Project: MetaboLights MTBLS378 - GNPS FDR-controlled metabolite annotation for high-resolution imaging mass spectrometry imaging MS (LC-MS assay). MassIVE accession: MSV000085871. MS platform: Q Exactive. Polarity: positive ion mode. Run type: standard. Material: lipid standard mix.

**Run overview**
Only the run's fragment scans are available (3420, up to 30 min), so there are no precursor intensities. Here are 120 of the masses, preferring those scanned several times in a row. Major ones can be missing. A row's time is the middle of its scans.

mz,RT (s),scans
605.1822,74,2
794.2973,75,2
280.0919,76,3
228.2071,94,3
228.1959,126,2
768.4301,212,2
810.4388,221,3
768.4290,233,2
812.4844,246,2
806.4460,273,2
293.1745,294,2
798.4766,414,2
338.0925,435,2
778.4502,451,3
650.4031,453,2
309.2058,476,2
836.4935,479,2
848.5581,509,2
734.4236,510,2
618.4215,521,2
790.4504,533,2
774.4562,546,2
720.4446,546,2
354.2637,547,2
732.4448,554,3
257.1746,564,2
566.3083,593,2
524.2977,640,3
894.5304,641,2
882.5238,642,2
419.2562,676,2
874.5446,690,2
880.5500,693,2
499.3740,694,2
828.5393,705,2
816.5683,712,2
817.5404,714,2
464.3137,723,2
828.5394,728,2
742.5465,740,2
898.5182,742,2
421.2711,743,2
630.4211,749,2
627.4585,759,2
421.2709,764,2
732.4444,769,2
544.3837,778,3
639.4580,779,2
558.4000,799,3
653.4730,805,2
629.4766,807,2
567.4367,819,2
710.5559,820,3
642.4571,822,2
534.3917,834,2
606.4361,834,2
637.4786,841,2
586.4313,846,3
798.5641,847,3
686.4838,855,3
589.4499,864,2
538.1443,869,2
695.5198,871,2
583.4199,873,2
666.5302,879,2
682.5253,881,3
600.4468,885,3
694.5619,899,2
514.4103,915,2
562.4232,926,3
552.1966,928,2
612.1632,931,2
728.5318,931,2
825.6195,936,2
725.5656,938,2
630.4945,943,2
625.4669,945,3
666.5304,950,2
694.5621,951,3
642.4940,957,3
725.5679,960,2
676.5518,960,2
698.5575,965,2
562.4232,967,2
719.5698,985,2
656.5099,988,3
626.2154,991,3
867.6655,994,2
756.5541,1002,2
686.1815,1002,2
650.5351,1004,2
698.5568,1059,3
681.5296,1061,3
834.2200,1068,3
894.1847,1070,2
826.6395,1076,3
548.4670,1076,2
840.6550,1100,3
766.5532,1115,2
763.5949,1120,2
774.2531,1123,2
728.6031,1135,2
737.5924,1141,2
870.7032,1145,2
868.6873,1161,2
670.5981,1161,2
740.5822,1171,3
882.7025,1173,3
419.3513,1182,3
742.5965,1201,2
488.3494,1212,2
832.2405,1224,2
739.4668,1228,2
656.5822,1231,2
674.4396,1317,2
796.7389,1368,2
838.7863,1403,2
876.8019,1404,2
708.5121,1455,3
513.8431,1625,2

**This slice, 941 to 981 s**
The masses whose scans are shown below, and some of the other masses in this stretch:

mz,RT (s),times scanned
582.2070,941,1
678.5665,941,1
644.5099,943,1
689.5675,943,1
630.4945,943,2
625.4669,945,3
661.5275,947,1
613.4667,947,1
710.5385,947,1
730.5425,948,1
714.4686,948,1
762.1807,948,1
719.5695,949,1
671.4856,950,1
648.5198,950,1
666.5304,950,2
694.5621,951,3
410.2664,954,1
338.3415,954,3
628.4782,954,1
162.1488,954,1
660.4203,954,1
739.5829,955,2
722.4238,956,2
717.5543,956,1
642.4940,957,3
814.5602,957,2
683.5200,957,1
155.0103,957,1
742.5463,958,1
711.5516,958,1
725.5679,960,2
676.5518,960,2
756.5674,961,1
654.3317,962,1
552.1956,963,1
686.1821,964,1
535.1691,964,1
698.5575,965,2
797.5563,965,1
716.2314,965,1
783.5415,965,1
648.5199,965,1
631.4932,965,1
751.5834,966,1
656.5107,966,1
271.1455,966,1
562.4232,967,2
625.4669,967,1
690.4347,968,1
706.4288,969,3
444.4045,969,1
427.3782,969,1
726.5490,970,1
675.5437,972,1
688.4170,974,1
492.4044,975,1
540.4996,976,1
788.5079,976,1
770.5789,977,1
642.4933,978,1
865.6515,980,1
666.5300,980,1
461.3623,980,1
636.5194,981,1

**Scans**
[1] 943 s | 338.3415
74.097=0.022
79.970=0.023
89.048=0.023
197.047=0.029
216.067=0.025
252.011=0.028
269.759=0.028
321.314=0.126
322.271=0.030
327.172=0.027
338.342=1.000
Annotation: Ion formula probably C22H44NO+. A better scan would help confirm this.

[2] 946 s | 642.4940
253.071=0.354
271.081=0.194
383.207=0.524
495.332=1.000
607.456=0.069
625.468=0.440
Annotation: Ion formula probably C36H68NO8+. A better scan would help confirm this. Much of the strong signal is not assigned to this ion.

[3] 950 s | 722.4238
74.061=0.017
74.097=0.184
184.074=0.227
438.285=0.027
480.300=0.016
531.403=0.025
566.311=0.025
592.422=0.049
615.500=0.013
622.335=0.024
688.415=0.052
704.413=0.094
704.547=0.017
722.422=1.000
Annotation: Neutral losses: H2O to 704.413. Low-mass fragments fit 74.061 C3H8NO+. No formula scored well. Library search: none.

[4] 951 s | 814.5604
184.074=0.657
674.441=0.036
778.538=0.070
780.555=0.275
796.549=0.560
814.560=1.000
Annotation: Ion formula probably C44H81NO10P+. Confidence 0.83. Class: Glycerophospholipids.
Annotated peaks: 674.441: C35H65NO9P+; 778.538: C44H77NO8P+ (loss of 2 H2O); 796.549: C44H79NO9P+ (loss of H2O); 814.560: C44H81NO10P+ precursor

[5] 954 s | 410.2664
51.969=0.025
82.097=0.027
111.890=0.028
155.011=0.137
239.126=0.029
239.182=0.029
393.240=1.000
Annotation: Ion formula probably C21H36N3O5+. Confidence 0.65.
Annotated peaks: 393.240: C21H33N2O5+ (loss of NH3)

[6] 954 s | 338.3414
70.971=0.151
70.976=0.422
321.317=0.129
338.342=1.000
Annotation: Ion formula C22H44NO+; adduct and structure open. A better scan would help confirm this.

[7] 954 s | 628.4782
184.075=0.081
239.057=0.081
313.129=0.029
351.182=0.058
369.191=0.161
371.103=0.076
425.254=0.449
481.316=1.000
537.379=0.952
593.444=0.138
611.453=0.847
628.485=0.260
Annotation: Ion formula probably C35H66NO8+. A better scan would help confirm this. Much of the strong signal is not assigned to this ion.

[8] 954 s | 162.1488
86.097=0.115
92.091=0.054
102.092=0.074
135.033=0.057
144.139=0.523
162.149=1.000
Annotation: Ion formula probably C8H20NO2+. A better scan would help confirm this. Confidence 0.89.
Annotated peaks: 86.097: C5H12N+ (loss of C3H8O2); 102.092: C5H12NO+ (loss of C3H8O); 144.139: C8H18NO+ (loss of H2O); 162.149: C8H20NO2+ precursor

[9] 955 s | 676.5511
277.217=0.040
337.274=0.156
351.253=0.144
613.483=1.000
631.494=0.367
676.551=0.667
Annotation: Ion formula probably C41H74NO6+.
Annotated peaks: 337.274: C21H37O3+; 351.253: C21H35O4+; 613.483: C39H65O5+; 631.494: C39H67O6+ (loss of C2H7N); 676.551: C41H74NO6+ precursor

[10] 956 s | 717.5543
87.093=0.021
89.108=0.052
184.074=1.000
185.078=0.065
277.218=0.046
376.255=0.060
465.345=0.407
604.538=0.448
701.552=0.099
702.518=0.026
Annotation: Ion formula probably C39H78N2O7P+.
Annotated peaks: 89.108: C4H13N2+; 277.218: C18H29O2+; 465.345: C23H50N2O5P+

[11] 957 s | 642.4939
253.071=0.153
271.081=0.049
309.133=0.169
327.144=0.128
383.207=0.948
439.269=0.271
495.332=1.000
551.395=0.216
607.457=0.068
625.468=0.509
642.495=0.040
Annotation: Ion formula probably C36H68NO8+. A better scan would help confirm this. Much of the strong signal is not assigned to this ion.

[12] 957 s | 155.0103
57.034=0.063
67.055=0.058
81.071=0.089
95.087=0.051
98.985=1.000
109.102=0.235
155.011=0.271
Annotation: Ion formula C3H8O5P+; adduct and structure open. Confidence 1.00.
Annotated peaks: 57.034: C3H5O+ (loss of H3PO4); 98.985: H4O4P+ (loss of C3H4O); 155.011: C3H8O5P+ precursor

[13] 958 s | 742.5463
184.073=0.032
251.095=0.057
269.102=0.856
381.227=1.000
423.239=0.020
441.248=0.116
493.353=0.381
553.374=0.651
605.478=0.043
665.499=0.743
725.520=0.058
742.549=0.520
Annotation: Ranked ion formulas (unconfirmed): C39H77NNaO10+, score 0.30. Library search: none.

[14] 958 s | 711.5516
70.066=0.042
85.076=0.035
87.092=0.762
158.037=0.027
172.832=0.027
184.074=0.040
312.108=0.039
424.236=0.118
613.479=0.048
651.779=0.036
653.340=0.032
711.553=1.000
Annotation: Low-mass fragments fit 87.092 C4H11N2+, 70.066 C4H8N+. No formula scored well. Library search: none.

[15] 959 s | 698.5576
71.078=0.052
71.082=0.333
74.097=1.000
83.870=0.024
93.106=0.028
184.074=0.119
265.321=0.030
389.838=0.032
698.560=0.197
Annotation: Ion formula probably C40H76NO8+.
Annotated peaks: 74.097: C4H12N+; 698.560: C40H76NO8+ precursor

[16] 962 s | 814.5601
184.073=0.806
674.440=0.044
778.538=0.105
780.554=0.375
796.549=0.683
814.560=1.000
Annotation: Ion formula probably C44H81NO10P+. Confidence 0.83. Class: Glycerophospholipids.
Annotated peaks: 674.440: C35H65NO9P+; 778.538: C44H77NO8P+ (loss of 2 H2O); 796.549: C44H79NO9P+ (loss of H2O); 814.560: C44H81NO10P+ precursor

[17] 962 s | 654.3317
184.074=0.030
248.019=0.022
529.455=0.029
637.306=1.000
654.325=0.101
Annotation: Ion formula probably C37H44N5O6+.

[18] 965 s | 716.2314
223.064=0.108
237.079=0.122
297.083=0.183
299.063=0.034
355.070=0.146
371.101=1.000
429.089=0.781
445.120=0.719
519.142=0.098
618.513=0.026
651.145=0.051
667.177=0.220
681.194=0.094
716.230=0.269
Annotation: Reads as siloxane background ion. Confidence 0.95.

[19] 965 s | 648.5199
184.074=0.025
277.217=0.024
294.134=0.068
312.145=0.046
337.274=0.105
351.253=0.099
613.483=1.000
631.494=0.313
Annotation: Ion formula probably C39H70NO6+. A better scan would help confirm this. Confidence 0.59.
Annotated peaks: 294.134: C15H20NO5+; 312.145: C15H22NO6+; 337.274: C21H37O3+; 351.253: C21H35O4+; 613.483: C39H65O5+ (loss of H2O + NH3); 631.494: C39H67O6+ (loss of NH3)

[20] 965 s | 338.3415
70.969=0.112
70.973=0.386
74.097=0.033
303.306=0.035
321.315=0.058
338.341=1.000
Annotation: Ion formula C22H44NO+; adduct and structure open. A better scan would help confirm this.

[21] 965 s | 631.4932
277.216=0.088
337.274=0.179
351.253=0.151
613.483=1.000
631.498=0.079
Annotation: Ion formula probably C39H67O6+.
Annotated peaks: 277.216: C18H29O2+; 337.274: C21H37O3+; 351.253: C21H35O4+; 613.483: C39H65O5+ (loss of H2O); 631.498: C39H67O6+ precursor

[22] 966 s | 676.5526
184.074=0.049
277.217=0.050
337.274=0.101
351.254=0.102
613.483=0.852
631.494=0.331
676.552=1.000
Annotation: Ion formula probably C41H74NO6+.
Annotated peaks: 277.217: C18H29O2+; 337.274: C21H37O3+; 351.254: C21H35O4+; 613.483: C39H65O5+; 631.494: C39H67O6+ (loss of C2H7N); 676.552: C41H74NO6+ precursor

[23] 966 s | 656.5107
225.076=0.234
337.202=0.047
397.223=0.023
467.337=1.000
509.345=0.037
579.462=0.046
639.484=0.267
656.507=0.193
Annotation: Likely formula C37H66O8 ([M+NH4]+, ion C37H70NO8+). A better scan would help confirm this. Confidence 0.72.
Annotated peaks: 225.076: C11H13O5+; 337.202: C19H29O5+; 467.337: C27H47O6+; 579.462: C35H63O6+ (loss of C2H7NO2); 639.484: C37H67O8+ (loss of NH3); 656.507: C37H70NO8+ precursor

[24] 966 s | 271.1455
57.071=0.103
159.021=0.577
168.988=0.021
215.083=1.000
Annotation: Likely formula C14H23O3P ([M+H]+, ion C14H24O3P+). Confidence 0.86. Class: Benzene and substituted derivatives.
Possible structures for C14H23O3P [M+H]+ (probability): (2,4-ditert-butylphenyl) dihydrogen phosphite, CC(C)(C)c1ccc(OP(O)O)c(C(C)(C)C)c1 0.19; none of these 0.81
Annotated peaks: 57.071: C4H9+; 159.021: C6H8O3P+; 215.083: C10H16O3P+ (loss of C4H8)

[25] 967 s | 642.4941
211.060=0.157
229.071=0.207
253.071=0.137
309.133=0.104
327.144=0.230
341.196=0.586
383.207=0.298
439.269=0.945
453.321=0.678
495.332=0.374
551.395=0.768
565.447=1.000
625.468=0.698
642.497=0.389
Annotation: Ion formula probably C36H68NO8+. A better scan would help confirm this. Confidence 0.64.
Annotated peaks: 211.060: C10H11O5+; 229.071: C10H13O6+; 253.071: C12H13O6+; 309.133: C16H21O6+; 327.144: C16H23O7+; 341.196: C18H29O6+; 453.321: C26H45O6+; 565.447: C34H61O6+ (loss of C2H7NO2); 625.468: C36H65O8+ (loss of NH3); 642.497: C36H68NO8+ precursor

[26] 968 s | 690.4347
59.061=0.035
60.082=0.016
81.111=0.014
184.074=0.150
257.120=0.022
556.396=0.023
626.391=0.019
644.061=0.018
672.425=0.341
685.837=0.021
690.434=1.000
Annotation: Ranked ion formulas (unconfirmed): C35H65NO10P+, score 0.40; C37H60N3O9+, score 0.32. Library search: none.

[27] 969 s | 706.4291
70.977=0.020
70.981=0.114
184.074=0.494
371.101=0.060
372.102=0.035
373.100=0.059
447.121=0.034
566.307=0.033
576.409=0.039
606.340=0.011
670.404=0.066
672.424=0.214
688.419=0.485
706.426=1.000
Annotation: Ion formula probably C35H65NO11P+.
Annotated peaks: 566.307: C26H49NO10P+; 688.419: C35H63NO10P+ (loss of H2O); 706.426: C35H65NO11P+ precursor

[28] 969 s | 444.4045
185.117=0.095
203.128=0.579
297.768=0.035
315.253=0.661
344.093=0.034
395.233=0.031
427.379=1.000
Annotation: Likely formula C26H50O4 ([M+NH4]+, ion C26H54NO4+). Confidence 0.97. Class: Fatty Acyls.
Annotated peaks: 185.117: C10H17O3+; 203.128: C10H19O4+; 315.253: C18H35O4+; 427.379: C26H51O4+ (loss of NH3)

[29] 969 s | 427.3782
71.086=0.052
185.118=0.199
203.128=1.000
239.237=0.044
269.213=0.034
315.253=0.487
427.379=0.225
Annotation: Comes out with scan 28, and the two masses fit one molecule, C26H50O4, as [M+NH4]+ there and [M+H]+ here. So this ion is probably C26H51O4+.
Annotated peaks: 71.086: C5H11+; 185.118: C10H17O3+; 203.128: C10H19O4+; 239.237: C16H31O+; 315.253: C18H35O4+; 427.379: C26H51O4+ precursor

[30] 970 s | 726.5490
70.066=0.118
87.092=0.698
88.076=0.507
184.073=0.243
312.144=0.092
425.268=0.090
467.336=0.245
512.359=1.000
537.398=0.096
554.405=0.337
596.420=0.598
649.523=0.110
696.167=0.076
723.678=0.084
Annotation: Low-mass fragments fit 88.076 C4H10NO+, 87.092 C4H11N2+. No formula scored well. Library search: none.

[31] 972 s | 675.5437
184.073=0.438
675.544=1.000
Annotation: Ion formula probably C37H76N2O6P+. A better scan would help confirm this. Confidence 0.85.

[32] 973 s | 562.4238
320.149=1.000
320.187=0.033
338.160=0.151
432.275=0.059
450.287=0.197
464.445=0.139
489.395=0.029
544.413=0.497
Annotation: Neutral losses: H2O to 544.413. Ranked ion formulas (unconfirmed): C32H56N3O5+, score 0.76. The first would be C32H55N3O5 as [M+H]+. If C32H56N3O5+: assigned product ions: 544.413 C32H54N3O4+, 432.275 C25H38NO5+, 320.149 C17H22NO5+. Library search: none.

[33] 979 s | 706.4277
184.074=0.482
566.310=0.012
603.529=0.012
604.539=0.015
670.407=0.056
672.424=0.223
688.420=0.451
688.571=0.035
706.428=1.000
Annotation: Ranked ion formulas (unconfirmed): C33H66NNaO11P+, score 0.09. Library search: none.

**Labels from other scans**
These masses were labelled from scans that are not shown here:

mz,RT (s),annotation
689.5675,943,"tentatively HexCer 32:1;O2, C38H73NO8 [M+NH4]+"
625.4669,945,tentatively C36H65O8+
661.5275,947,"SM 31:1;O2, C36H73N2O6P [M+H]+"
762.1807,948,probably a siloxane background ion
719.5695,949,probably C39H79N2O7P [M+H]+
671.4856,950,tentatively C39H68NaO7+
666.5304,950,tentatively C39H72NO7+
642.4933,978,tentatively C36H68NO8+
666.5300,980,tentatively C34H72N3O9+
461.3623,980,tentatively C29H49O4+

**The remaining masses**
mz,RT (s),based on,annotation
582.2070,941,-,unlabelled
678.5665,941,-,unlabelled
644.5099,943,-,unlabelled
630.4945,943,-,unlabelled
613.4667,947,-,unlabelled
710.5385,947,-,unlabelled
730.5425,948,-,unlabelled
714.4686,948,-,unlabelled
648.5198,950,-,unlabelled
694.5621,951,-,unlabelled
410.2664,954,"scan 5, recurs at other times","tentatively C21H36N3O5+ (perhaps background, or a peak's tail)"
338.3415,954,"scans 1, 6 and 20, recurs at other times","tentatively C22H44NO+ (perhaps background, or a peak's tail)"
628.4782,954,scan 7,tentatively C35H66NO8+ (the spectrum may be mixed)
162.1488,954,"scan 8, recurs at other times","tentatively C8H20NO2+ (perhaps background, or a peak's tail)"
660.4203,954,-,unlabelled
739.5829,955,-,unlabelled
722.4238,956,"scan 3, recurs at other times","unlabelled (perhaps background, or a peak's tail)"
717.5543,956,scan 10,tentatively C39H78N2O7P+
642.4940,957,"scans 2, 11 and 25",tentatively C36H68NO8+ (the spectrum may be mixed)
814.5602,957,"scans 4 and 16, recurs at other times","tentatively C44H81NO10P+ (perhaps background, or a peak's tail)"
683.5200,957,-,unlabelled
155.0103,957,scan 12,C3H8O5P+
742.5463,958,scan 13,unlabelled
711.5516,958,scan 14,unlabelled
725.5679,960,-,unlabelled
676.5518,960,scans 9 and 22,tentatively C41H74NO6+
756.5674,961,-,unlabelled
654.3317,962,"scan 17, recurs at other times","tentatively C37H44N5O6+ (perhaps background, or a peak's tail)"
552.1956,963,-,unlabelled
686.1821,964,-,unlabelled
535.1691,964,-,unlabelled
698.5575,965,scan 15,tentatively C40H76NO8+
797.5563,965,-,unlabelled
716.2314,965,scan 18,probably a siloxane background ion
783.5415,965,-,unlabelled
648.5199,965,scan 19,tentatively C39H70NO6+
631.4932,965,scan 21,tentatively C39H67O6+
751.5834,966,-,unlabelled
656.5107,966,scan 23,probably C37H66O8 [M+NH4]+
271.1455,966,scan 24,probably C14H23O3P [M+H]+
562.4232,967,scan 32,unlabelled
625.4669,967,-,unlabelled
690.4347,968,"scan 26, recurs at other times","unlabelled (perhaps background, or a peak's tail)"
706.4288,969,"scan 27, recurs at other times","tentatively C35H65NO11P+ (perhaps background, or a peak's tail)"
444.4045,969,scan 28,probably C26H50O4 [M+NH4]+
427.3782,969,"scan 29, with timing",probably [M+H]+ of the molecule that gives 444.4045 (C26H50O4)
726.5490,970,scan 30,unlabelled
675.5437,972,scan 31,tentatively C37H76N2O6P+
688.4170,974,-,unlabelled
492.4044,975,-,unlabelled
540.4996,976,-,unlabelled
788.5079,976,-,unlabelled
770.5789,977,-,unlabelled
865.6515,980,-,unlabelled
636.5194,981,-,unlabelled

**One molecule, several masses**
- At 969 s, 2 masses probably come from one molecule, C26H50O4: 444.4045 [M+NH4]+ and 427.3782 [M+H]+.